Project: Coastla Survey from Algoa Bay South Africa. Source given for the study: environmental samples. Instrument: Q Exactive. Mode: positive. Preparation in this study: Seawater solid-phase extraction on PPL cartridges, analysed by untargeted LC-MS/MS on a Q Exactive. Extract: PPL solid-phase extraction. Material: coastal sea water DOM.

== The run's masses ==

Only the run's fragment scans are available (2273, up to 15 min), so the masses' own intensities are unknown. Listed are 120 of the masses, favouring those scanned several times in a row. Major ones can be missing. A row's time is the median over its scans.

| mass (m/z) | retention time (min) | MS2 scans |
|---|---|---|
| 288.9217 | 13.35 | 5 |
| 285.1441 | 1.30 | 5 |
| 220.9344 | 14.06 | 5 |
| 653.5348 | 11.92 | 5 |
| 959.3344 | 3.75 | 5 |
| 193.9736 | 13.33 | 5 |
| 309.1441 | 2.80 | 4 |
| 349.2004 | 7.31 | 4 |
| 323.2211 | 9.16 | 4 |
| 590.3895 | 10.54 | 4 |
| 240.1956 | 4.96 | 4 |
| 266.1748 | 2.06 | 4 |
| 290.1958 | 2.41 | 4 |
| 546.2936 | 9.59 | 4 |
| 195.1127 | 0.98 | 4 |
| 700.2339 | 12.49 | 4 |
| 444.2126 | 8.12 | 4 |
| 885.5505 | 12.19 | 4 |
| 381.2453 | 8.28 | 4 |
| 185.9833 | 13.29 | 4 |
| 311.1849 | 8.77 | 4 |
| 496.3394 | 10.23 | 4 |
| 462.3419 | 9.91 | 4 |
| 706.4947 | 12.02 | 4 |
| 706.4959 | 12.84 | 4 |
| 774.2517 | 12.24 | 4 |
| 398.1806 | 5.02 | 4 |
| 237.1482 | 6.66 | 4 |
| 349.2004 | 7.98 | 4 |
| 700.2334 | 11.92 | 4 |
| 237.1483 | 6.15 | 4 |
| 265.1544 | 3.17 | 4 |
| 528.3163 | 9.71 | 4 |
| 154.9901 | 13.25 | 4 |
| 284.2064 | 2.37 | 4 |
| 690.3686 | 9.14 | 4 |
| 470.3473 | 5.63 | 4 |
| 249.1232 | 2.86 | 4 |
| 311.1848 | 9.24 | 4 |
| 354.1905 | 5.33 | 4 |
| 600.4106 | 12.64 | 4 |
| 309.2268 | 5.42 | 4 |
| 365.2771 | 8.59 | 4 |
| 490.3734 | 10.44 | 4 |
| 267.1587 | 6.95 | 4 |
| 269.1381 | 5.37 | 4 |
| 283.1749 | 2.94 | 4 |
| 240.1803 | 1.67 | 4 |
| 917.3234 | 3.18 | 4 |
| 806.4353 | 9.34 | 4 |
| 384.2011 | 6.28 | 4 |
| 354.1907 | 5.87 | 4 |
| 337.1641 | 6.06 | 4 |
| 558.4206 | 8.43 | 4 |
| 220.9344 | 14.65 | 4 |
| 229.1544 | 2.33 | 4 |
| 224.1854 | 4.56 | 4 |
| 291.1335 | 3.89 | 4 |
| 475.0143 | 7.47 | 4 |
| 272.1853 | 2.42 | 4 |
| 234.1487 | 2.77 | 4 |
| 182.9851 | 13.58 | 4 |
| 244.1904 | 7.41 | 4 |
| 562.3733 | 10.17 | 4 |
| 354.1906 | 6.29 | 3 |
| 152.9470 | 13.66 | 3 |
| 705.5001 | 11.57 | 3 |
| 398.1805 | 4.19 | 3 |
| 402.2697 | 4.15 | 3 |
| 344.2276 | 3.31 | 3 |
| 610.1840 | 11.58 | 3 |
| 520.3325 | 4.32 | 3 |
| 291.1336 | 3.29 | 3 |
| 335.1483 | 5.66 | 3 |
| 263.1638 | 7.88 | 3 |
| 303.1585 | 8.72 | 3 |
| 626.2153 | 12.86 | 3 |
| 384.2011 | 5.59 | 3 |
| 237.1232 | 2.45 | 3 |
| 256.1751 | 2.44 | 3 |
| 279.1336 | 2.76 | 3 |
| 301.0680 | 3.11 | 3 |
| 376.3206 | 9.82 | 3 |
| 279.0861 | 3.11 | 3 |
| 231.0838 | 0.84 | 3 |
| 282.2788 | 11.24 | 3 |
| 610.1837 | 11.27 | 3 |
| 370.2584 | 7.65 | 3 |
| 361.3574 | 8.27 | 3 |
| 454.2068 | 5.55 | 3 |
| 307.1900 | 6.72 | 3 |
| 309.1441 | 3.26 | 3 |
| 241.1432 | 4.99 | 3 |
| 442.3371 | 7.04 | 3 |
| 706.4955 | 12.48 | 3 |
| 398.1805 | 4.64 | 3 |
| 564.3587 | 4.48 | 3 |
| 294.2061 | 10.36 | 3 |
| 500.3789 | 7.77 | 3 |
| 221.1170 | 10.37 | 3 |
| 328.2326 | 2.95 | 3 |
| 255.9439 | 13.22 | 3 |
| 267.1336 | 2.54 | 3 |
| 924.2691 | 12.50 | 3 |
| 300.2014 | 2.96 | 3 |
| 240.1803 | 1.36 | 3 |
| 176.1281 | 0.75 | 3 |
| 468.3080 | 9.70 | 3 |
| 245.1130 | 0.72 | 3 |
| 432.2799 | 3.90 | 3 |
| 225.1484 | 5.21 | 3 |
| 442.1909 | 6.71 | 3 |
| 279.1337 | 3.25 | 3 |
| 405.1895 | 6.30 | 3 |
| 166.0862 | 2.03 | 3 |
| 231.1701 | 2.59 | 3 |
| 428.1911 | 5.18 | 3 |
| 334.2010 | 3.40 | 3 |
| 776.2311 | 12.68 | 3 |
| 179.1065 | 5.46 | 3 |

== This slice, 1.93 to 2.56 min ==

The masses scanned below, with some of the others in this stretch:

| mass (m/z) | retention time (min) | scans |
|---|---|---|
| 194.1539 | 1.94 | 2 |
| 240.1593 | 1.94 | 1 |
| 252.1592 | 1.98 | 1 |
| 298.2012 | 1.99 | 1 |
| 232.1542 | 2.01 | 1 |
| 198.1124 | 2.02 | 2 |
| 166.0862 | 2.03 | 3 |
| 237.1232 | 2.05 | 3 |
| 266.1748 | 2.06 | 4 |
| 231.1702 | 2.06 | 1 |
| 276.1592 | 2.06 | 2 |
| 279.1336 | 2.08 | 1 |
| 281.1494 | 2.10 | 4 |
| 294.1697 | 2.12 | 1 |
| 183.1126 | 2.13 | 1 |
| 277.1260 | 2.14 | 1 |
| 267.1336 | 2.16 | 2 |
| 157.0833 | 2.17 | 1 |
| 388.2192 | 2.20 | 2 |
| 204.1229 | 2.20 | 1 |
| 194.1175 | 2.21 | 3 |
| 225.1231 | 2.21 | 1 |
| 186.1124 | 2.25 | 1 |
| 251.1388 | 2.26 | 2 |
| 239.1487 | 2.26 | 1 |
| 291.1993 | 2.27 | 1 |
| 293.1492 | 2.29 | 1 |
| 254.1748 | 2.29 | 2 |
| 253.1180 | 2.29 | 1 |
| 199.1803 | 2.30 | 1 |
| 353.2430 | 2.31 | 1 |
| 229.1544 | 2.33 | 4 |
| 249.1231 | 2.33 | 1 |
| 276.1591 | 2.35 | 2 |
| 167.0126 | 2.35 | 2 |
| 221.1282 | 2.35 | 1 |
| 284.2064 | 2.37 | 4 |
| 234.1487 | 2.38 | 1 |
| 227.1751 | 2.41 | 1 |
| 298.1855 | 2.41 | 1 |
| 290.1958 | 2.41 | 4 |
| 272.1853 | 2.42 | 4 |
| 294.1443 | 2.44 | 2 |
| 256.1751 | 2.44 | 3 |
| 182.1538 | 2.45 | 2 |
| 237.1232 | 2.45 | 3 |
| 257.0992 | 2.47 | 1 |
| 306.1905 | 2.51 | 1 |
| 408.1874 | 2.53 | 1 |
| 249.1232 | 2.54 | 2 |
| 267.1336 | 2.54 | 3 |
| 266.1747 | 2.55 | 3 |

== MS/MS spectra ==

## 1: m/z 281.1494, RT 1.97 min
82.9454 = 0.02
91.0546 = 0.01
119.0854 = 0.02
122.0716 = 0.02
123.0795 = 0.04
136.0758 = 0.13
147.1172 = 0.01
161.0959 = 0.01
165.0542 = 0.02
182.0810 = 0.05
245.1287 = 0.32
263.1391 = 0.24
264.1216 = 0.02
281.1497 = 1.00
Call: The ion is C14H21N2O4+. Confidence 1.00.
Peak formulas, by exact mass: 91.0546 C7H7+ | 119.0854 C9H11+ | 136.0758 C8H10NO+ | 147.1172 C11H15+ | 161.0959 C11H13O+ | 165.0542 C9H9O3+ | 182.0810 C9H12NO3+ (loss of C5H9NO) | 245.1287 C14H17N2O2+ (loss of 2 H2O) | 263.1391 C14H19N2O3+ (loss of H2O) | 281.1497 precursor

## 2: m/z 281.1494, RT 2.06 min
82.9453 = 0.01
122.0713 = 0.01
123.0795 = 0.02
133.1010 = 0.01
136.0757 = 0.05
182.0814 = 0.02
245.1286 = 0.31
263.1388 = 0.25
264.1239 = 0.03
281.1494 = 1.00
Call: The ion is C14H21N2O4+. Confidence 1.00.
Peak formulas, by exact mass: 133.1010 C10H13+ | 136.0757 C8H10NO+ | 182.0814 C9H12NO3+ (loss of C5H9NO) | 245.1286 C14H17N2O2+ (loss of 2 H2O) | 263.1388 C14H19N2O3+ (loss of H2O) | 264.1239 C14H18NO4+ (loss of NH3) | 281.1494 precursor

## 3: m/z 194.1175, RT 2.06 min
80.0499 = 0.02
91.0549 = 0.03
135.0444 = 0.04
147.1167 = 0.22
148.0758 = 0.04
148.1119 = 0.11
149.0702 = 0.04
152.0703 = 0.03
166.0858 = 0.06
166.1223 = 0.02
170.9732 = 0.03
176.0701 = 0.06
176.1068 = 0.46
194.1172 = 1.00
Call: The ion is C11H16NO2+. Confidence 1.00.
Peak formulas, by exact mass: 80.0499 C5H6N+ | 91.0549 C7H7+ | 135.0444 C8H7O2+ (loss of C3H9N) | 148.0758 C9H10NO+ (loss of C2H6O) | 148.1119 C10H14N+ (loss of CH2O2) | 152.0703 C8H10NO2+ (loss of C3H6) | 166.0858 C9H12NO2+ (loss of C2H4) | 166.1223 C10H16NO+ (loss of CO) | 176.1068 C11H14NO+ (loss of H2O) | 194.1172 precursor

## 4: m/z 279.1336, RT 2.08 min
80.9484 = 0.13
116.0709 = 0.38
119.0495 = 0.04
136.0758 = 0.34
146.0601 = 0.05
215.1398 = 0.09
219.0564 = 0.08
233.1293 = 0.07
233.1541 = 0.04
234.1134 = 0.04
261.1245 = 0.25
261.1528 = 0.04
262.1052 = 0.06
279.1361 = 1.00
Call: Tentatively tyrosyl-proline, NC(Cc1ccc(O)cc1)C(=O)N1CCCC1C(=O)O or a related isomer (C14H18N2O4, [M+H]+). Confidence 0.59. Class: Carboxylic acids and derivatives.
Ranked candidates for C14H18N2O4 [M+H]+: tyrosyl-proline, NC(Cc1ccc(O)cc1)C(=O)N1CCCC1C(=O)O: 0.21 | something else: 0.79
Peak formulas, by exact mass: 116.0709 C5H10NO2+ | 119.0495 C8H7O+ | 136.0758 C8H10NO+ | 146.0601 C9H8NO+ | 233.1293 C13H17N2O2+ (loss of CH2O2) | 234.1134 C13H16NO3+ (loss of CH3NO) | 261.1245 C14H17N2O3+ (loss of H2O) | 279.1361 precursor

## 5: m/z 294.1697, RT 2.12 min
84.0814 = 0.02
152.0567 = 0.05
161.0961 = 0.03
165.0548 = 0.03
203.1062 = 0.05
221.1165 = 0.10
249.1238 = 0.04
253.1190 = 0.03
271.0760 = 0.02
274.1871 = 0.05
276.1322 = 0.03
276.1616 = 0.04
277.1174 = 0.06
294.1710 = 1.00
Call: The ion is C16H24NO4+.

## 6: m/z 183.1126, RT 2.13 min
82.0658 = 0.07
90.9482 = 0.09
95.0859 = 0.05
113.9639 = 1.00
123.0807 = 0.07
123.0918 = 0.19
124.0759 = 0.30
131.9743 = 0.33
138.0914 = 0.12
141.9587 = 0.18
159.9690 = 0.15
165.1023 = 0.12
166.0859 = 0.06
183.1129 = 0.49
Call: Ion formula probably C9H15N2O2+. Some main peaks are unassigned, so the spectrum may be mixed.

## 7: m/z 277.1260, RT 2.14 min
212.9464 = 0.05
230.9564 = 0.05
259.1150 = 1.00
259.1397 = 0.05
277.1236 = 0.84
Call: Tentative formulas, best first: C16H21O2S+ 0.41. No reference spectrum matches.

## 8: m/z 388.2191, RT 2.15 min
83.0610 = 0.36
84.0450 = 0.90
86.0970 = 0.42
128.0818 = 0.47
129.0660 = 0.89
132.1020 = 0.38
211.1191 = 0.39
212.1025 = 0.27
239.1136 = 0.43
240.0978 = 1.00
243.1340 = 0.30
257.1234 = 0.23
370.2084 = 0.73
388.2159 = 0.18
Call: Ion C16H30N5O6+, likely [M+H]+ of C16H29N5O6; structure open. Confidence 1.00.
Ranked candidates for C16H29N5O6 [M+H]+: Gln-Gln-Leu, CC(C)CC(NC(=O)C(CCC(N)=O)NC(=O)C(N)CCC(N)=O)C(=O)O: 0.28 | Gln-Gln-Ile, CCC(C)C(NC(=O)C(CCC(N)=O)NC(=O)C(N)CCC(N)=O)C(=O)O: 0.15 | something else: 0.57
Peak formulas, by exact mass: 83.0610 C4H7N2+ | 84.0450 C4H6NO+ | 86.0970 C5H12N+ | 128.0818 C5H10N3O+ | 129.0660 C5H9N2O2+ | 132.1020 C6H14NO2+ | 211.1191 C9H15N4O2+ | 212.1025 C9H14N3O3+ | 239.1136 C10H15N4O3+ | 240.0978 C10H14N3O4+ | 243.1340 C11H19N2O4+ | 370.2084 C16H28N5O5+ (loss of H2O) | 388.2159 precursor

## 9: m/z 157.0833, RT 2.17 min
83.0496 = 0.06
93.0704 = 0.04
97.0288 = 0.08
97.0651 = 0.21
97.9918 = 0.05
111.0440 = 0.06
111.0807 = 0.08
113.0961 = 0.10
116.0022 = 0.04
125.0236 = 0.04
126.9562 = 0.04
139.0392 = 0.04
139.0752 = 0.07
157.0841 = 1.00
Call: Fragments with one fitting formula: 111.0440 C6H7O2+, 97.0288 C5H5O2+, 83.0496 C5H7O+. Formula: undetermined. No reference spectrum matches.

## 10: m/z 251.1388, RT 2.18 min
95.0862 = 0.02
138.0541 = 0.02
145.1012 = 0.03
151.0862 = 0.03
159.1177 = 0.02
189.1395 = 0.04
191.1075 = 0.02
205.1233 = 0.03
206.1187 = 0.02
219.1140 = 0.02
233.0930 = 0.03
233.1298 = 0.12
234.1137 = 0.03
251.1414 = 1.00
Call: Neutral losses: NH3 to 234.1137, H2O to 233.1298, CH4O to 219.1140, CH3NO to 206.1187. Tentative formulas, best first: C13H19N2O3+ 0.90. Top candidate: [M+H]+ of C13H18N2O3. Assuming C13H19N2O3+: assigned ions: 234.1137 C13H16NO3+, 233.1298 C13H17N2O2+, 219.1140 C12H15N2O2+, 206.1187 C12H16NO2+, 191.1075 C12H15O2+, 189.1395 C12H17N2+, 159.1177 C12H15+, 151.0862 C8H11N2O+, 145.1012 C11H13+, 95.0862 C7H11+. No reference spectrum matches.

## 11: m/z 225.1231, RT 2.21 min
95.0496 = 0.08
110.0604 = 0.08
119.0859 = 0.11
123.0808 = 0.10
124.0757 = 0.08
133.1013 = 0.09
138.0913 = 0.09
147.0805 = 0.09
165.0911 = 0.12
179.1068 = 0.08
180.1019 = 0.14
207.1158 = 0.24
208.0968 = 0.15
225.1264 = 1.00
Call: Neutral losses: NH3 to 208.0968, CH3NO to 180.1019. Fragments with one fitting formula: 147.0805 C10H11O+, 138.0913 C8H12NO+, 124.0757 C7H10NO+, 123.0808 C8H11O+, 119.0859 C9H11+, 110.0604 C6H8NO+, 95.0496 C6H7O+. Formula: undetermined. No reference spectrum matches.

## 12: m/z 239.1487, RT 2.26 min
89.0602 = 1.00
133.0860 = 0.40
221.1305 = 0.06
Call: The ion is C10H23O6+. Confidence 1.00. Class: Organooxygen compounds. Possibly formed in the source.
Peak formulas, by exact mass: 89.0602 C4H9O2+ | 133.0860 C6H13O3+

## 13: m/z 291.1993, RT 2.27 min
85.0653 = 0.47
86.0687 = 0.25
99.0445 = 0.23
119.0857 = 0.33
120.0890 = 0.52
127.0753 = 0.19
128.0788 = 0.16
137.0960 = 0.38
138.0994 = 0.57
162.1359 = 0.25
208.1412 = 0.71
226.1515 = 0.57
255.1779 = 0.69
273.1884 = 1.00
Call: Ion formula probably C14H28NO5+. The selected precursor is its M+1 isotope peak.

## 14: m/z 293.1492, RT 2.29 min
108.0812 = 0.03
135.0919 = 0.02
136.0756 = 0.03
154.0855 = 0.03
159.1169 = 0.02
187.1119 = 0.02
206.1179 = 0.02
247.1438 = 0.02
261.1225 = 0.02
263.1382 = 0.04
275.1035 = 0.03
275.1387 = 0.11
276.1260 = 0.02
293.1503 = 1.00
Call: Ion formula probably C15H21N2O4+. Confidence 0.86.
Ranked candidates for C15H20N2O4 [M+H]+: Epiderstatin, CC1CC(C)C(O)=NC1=CC(=O)CC1CC(=O)N=C(O)C1: 0.07 | Bripiodionen, CC(C)C1OC(=C2C(=O)C(CC(N)=O)N=C2O)C=CC1C: 0.03 | something else: 0.90
Peak formulas, by exact mass: 108.0812 C7H10N+ | 135.0919 C8H11N2+ | 136.0756 C8H10NO+ | 159.1169 C12H15+ | 187.1119 C13H15O+ | 206.1179 C12H16NO2+ (loss of C3H5NO2) | 247.1438 C14H19N2O2+ (loss of CH2O2) | 275.1387 C15H19N2O3+ (loss of H2O) | 293.1503 precursor

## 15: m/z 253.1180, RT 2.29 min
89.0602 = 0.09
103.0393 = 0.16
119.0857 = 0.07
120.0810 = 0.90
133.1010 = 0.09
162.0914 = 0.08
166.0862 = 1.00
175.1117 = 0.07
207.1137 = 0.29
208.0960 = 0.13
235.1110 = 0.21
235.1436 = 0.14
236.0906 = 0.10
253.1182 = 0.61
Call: [M+H]+ of C12H16N2O4; probably Ser-phe, NC(CO)C(=O)NC(Cc1ccccc1)C(=O)O or a near isomer. Confidence 0.83. Class: Carboxylic acids and derivatives.
Peak formulas, by exact mass: 89.0602 C4H9O2+ | 103.0393 C4H7O3+ | 119.0857 C9H11+ | 120.0810 C8H10N+ | 133.1010 C10H13+ | 162.0914 C10H12NO+ (loss of C2H5NO3) | 166.0862 C9H12NO2+ (loss of C3H5NO2) | 207.1137 C11H15N2O2+ (loss of CH2O2) | 253.1182 precursor

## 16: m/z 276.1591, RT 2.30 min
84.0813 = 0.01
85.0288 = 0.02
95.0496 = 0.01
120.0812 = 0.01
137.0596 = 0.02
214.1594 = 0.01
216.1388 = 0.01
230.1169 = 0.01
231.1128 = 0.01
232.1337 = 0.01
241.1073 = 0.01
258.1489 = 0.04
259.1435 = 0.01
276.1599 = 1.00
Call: The ion is C16H22NO3+. Confidence 0.98.
Ranked candidates for C16H21NO3 [M+H]+: Annotine, CC12CC34C5CCCN3CC=CC4(O)C1CC5OC2=O: 0.22 | 2-[[(E)-hept-2-enoyl]amino]-3-phenylpropanoic acid, CCCCC=CC(=O)NC(Cc1ccccc1)C(=O)O: 0.08 | Annotinine, CC1CC23C4CCCN2CC2OC2C13C1CC4OC1=O: 0.06 | O=C1CC2=C(CCCN3CCC4=CCC(O)CC423)CO1: 0.04 | something else: 0.60
Peak formulas, by exact mass: 84.0813 C5H10N+ | 85.0288 C4H5O2+ | 95.0496 C6H7O+ | 120.0812 C8H10N+ | 137.0596 C8H9O2+ | 214.1594 C15H20N+ (loss of CH2O3) | 216.1388 C14H18NO+ (loss of C2H4O2) | 232.1337 C14H18NO2+ (loss of C2H4O) | 258.1489 C16H20NO2+ (loss of H2O) | 276.1599 precursor

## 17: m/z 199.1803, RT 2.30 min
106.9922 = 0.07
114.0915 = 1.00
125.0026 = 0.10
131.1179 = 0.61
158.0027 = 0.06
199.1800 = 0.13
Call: Ion C11H23N2O+, likely [M+H]+ of C11H22N2O; structure open. Confidence 0.95.
Ranked candidates for C11H22N2O [M+H]+: CC(=O)NCCCCNC1CCCC1: 0.16 | something else: 0.84
Peak formulas, by exact mass: 114.0915 C6H12NO+ (loss of C5H11N) | 131.1179 C6H15N2O+ (loss of C5H8) | 199.1800 precursor

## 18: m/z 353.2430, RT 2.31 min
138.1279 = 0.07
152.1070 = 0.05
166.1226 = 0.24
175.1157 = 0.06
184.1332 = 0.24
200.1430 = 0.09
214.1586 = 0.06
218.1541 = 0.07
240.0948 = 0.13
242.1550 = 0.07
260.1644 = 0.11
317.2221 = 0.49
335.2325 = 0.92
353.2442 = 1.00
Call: Ion C19H33N2O4+, likely [M+H]+ of C19H32N2O4; structure open. Confidence 0.84.
Peak formulas, by exact mass: 138.1279 C9H16N+ | 152.1070 C9H14NO+ | 166.1226 C10H16NO+ | 184.1332 C10H18NO2+ | 218.1541 C14H20NO+ | 242.1550 C16H20NO+ | 260.1644 C16H22NO2+ | 317.2221 C19H29N2O2+ (loss of 2 H2O) | 353.2442 precursor

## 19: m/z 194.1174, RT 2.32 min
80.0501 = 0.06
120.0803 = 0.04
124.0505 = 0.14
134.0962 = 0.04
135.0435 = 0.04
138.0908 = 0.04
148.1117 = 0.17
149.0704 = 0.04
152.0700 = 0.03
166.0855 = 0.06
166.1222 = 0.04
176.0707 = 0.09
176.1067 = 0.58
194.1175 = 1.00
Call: Ion C11H16NO2+, likely [M+H]+ of C11H15NO2; structure open. Confidence 0.88.
Peak formulas, by exact mass: 80.0501 C5H6N+ | 120.0803 C8H10N+ (loss of C3H6O2) | 134.0962 C9H12N+ (loss of C2H4O2) | 135.0435 C8H7O2+ (loss of C3H9N) | 138.0908 C8H12NO+ (loss of C3H4O) | 148.1117 C10H14N+ (loss of CH2O2) | 152.0700 C8H10NO2+ (loss of C3H6) | 166.1222 C10H16NO+ (loss of CO) | 176.1067 C11H14NO+ (loss of H2O) | 194.1175 precursor

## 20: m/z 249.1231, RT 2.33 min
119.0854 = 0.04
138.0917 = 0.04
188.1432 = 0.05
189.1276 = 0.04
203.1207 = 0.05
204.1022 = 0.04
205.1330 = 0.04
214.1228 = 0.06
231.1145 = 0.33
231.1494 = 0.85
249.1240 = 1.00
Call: Ion formula probably C13H17N2O3+.

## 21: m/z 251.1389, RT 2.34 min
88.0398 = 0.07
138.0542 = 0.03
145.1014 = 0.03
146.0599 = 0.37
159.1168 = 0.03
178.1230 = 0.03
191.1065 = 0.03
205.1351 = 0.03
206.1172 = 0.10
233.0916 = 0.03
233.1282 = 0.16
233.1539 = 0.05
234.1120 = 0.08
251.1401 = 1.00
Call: The ion is C13H19N2O3+. Confidence 0.99.
Peak formulas, by exact mass: 88.0398 C3H6NO2+ | 145.1014 C11H13+ | 146.0599 C9H8NO+ | 159.1168 C12H15+ (loss of CH4N2O3) | 178.1230 C11H16NO+ (loss of C2H3NO2) | 191.1065 C12H15O2+ (loss of CH4N2O) | 206.1172 C12H16NO2+ (loss of CH3NO) | 233.1282 C13H17N2O2+ (loss of H2O) | 234.1120 C13H16NO3+ (loss of NH3) | 251.1401 precursor

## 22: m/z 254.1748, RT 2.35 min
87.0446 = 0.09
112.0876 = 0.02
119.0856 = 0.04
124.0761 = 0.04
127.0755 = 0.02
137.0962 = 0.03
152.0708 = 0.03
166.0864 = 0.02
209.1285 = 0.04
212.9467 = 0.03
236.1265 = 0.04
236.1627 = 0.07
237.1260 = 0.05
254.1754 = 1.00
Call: Ion formula probably C14H24NO3+. Confidence 0.79.
Peak formulas, by exact mass: 87.0446 C4H7O2+ | 119.0856 C9H11+ | 124.0761 C7H10NO+ | 127.0755 C7H11O2+ | 137.0962 C9H13O+ | 152.0708 C8H10NO2+ | 166.0864 C9H12NO2+ (loss of C5H12O) | 254.1754 precursor

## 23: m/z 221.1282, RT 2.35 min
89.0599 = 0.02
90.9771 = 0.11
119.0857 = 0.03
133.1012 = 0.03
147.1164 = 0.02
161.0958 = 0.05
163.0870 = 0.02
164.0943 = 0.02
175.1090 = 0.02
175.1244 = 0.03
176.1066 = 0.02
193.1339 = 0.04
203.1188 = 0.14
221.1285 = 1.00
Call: The ion is C12H17N2O2+. Confidence 0.98.
Peak formulas, by exact mass: 119.0857 C9H11+ | 133.1012 C10H13+ (loss of C2H4N2O2) | 147.1164 C11H15+ (loss of CH2N2O2) | 161.0958 C11H13O+ (loss of CH4N2O) | 163.0870 C9H11N2O+ (loss of C3H6O) | 164.0943 C9H12N2O+• | 176.1066 C11H14NO+ (loss of CH3NO) | 193.1339 C11H17N2O+ (loss of CO) | 203.1188 C12H15N2O+ (loss of H2O) | 221.1285 precursor

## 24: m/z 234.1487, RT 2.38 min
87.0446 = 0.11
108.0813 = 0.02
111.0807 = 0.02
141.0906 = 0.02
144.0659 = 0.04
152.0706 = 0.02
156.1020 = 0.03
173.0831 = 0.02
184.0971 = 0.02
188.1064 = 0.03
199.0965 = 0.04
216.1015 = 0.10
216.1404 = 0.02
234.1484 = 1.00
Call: Ion formula probably C14H20NO2+. Confidence 0.88.
Peak formulas, by exact mass: 87.0446 C4H7O2+ | 108.0813 C7H10N+ | 111.0807 C7H11O+ | 141.0906 C8H13O2+ (loss of C6H7N) | 152.0706 C8H10NO2+ (loss of C6H10) | 156.1020 C8H14NO2+ (loss of C6H6) | 173.0831 C11H11NO+• | 188.1064 C12H14NO+ (loss of C2H6O) | 234.1484 precursor

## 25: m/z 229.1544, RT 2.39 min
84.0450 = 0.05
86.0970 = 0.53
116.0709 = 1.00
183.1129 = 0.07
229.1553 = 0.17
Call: Tentatively H-Ile-Pro-OH, CCC(C)C(N)C(=O)N1CCCC1C(=O)O or a related isomer (C11H20N2O3, [M+H]+). Confidence 0.51. Class: Carboxylic acids and derivatives.
Ranked candidates for C11H20N2O3 [M+H]+: H-Ile-Pro-OH, CCC(C)C(N)C(=O)N1CCCC1C(=O)O: 0.18 | Leucylproline, CC(C)CC(N)C(=O)N1CCCC1C(=O)O: 0.14 | something else: 0.68
Peak formulas, by exact mass: 84.0450 C4H6NO+ | 86.0970 C5H12N+ | 116.0709 C5H10NO2+ | 183.1129 C9H15N2O2+ (loss of C2H6O) | 229.1553 precursor

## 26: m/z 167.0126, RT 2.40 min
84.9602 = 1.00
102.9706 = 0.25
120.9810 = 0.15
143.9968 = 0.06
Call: Reads as inorganic or metal-containing ion. Confidence 0.80.

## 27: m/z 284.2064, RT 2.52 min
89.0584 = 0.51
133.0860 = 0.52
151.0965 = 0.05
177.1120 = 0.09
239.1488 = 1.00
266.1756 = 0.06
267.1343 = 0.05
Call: Tentatively 3,6,9,12,15-Pentaoxaheptadecan-1-ol, CCOCCOCCOCCOCCOCCO (C12H26O6, [M+NH4]+). Confidence 0.50. Class: Organooxygen compounds. This scan alone may not settle the call.
Ranked candidates for C12H26O6 [M+NH4]+: 3,6,9,12,15-Pentaoxaheptadecan-1-ol, CCOCCOCCOCCOCCOCCO: 0.50 | something else: 0.50
Peak formulas, by exact mass: 133.0860 C6H13O3+ | 151.0965 C6H15O4+ | 239.1488 C10H23O6+ (loss of C2H7N)

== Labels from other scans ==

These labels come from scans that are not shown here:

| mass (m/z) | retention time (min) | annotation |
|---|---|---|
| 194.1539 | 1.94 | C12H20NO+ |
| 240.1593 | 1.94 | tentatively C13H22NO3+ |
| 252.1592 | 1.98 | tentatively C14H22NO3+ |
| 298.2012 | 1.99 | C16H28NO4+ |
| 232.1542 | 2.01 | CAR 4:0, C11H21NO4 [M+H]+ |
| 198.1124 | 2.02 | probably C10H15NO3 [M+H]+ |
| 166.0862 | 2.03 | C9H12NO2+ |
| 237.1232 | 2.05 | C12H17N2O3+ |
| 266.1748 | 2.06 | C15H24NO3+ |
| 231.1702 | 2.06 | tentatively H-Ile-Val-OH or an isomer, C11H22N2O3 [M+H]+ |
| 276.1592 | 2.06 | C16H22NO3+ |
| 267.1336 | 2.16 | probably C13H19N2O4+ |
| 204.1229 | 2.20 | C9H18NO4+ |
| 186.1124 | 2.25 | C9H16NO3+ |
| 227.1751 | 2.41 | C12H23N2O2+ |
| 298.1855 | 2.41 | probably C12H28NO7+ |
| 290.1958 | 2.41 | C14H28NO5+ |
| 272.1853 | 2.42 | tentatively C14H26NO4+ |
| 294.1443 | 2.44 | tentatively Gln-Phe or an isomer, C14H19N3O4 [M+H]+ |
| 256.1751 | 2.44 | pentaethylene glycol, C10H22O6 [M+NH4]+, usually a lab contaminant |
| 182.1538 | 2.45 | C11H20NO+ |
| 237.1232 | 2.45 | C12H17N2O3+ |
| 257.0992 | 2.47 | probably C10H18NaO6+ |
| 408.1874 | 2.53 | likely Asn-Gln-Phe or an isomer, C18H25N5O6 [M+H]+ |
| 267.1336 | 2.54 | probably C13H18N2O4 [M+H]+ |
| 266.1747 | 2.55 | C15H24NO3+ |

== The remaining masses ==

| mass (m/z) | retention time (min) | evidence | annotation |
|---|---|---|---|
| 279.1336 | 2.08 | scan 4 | tentatively tyrosyl-proline or an isomer, C14H18N2O4 [M+H]+ |
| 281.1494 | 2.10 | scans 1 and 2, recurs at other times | C14H21N2O4+ (perhaps background, or a peak's tail) |
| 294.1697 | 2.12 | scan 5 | probably C16H24NO4+ |
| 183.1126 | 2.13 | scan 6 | tentatively C9H15N2O2+ (the spectrum may be mixed) |
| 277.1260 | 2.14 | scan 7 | unknown |
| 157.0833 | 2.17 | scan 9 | unknown |
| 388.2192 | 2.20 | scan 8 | probably C16H29N5O6 [M+H]+ |
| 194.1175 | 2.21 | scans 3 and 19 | probably C11H15NO2 [M+H]+ |
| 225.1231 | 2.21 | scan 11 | unknown |
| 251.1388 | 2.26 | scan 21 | C13H19N2O3+ |
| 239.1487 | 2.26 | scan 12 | C10H23O6+ |
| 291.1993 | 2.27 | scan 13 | perhaps an isotope peak of C14H28NO5+ |
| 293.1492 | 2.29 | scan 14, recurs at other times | tentatively C15H21N2O4+ (perhaps background, or a peak's tail) |
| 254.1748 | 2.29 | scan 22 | tentatively C14H24NO3+ |
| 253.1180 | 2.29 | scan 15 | likely Ser-phe or an isomer, C12H16N2O4 [M+H]+ |
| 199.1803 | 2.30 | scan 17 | probably C11H22N2O [M+H]+ |
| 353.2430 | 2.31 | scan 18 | probably C19H32N2O4 [M+H]+ |
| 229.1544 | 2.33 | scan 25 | tentatively H-Ile-Pro-OH or an isomer, C11H20N2O3 [M+H]+ |
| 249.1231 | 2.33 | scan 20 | tentatively C13H17N2O3+ |
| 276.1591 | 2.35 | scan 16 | C16H22NO3+ |
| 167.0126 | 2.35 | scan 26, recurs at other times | probably an inorganic or metal-containing ion (perhaps background, or a peak's tail) |
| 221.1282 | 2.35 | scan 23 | C12H17N2O2+ |
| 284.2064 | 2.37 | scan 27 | tentatively 3,6,9,12,15-Pentaoxaheptadecan-1-ol, C12H26O6 [M+NH4]+, usually a lab contaminant |
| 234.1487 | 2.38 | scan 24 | tentatively C14H20NO2+ |
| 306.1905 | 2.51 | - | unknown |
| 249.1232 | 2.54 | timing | probably [M+H-H2O]+ of the molecule that gives 267.1336 (C13H18N2O4) |

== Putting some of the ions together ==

- At 2.54 min, 2 masses probably come from one molecule, C13H18N2O4: 267.1336 [M+H]+ and 249.1232 [M+H-H2O]+.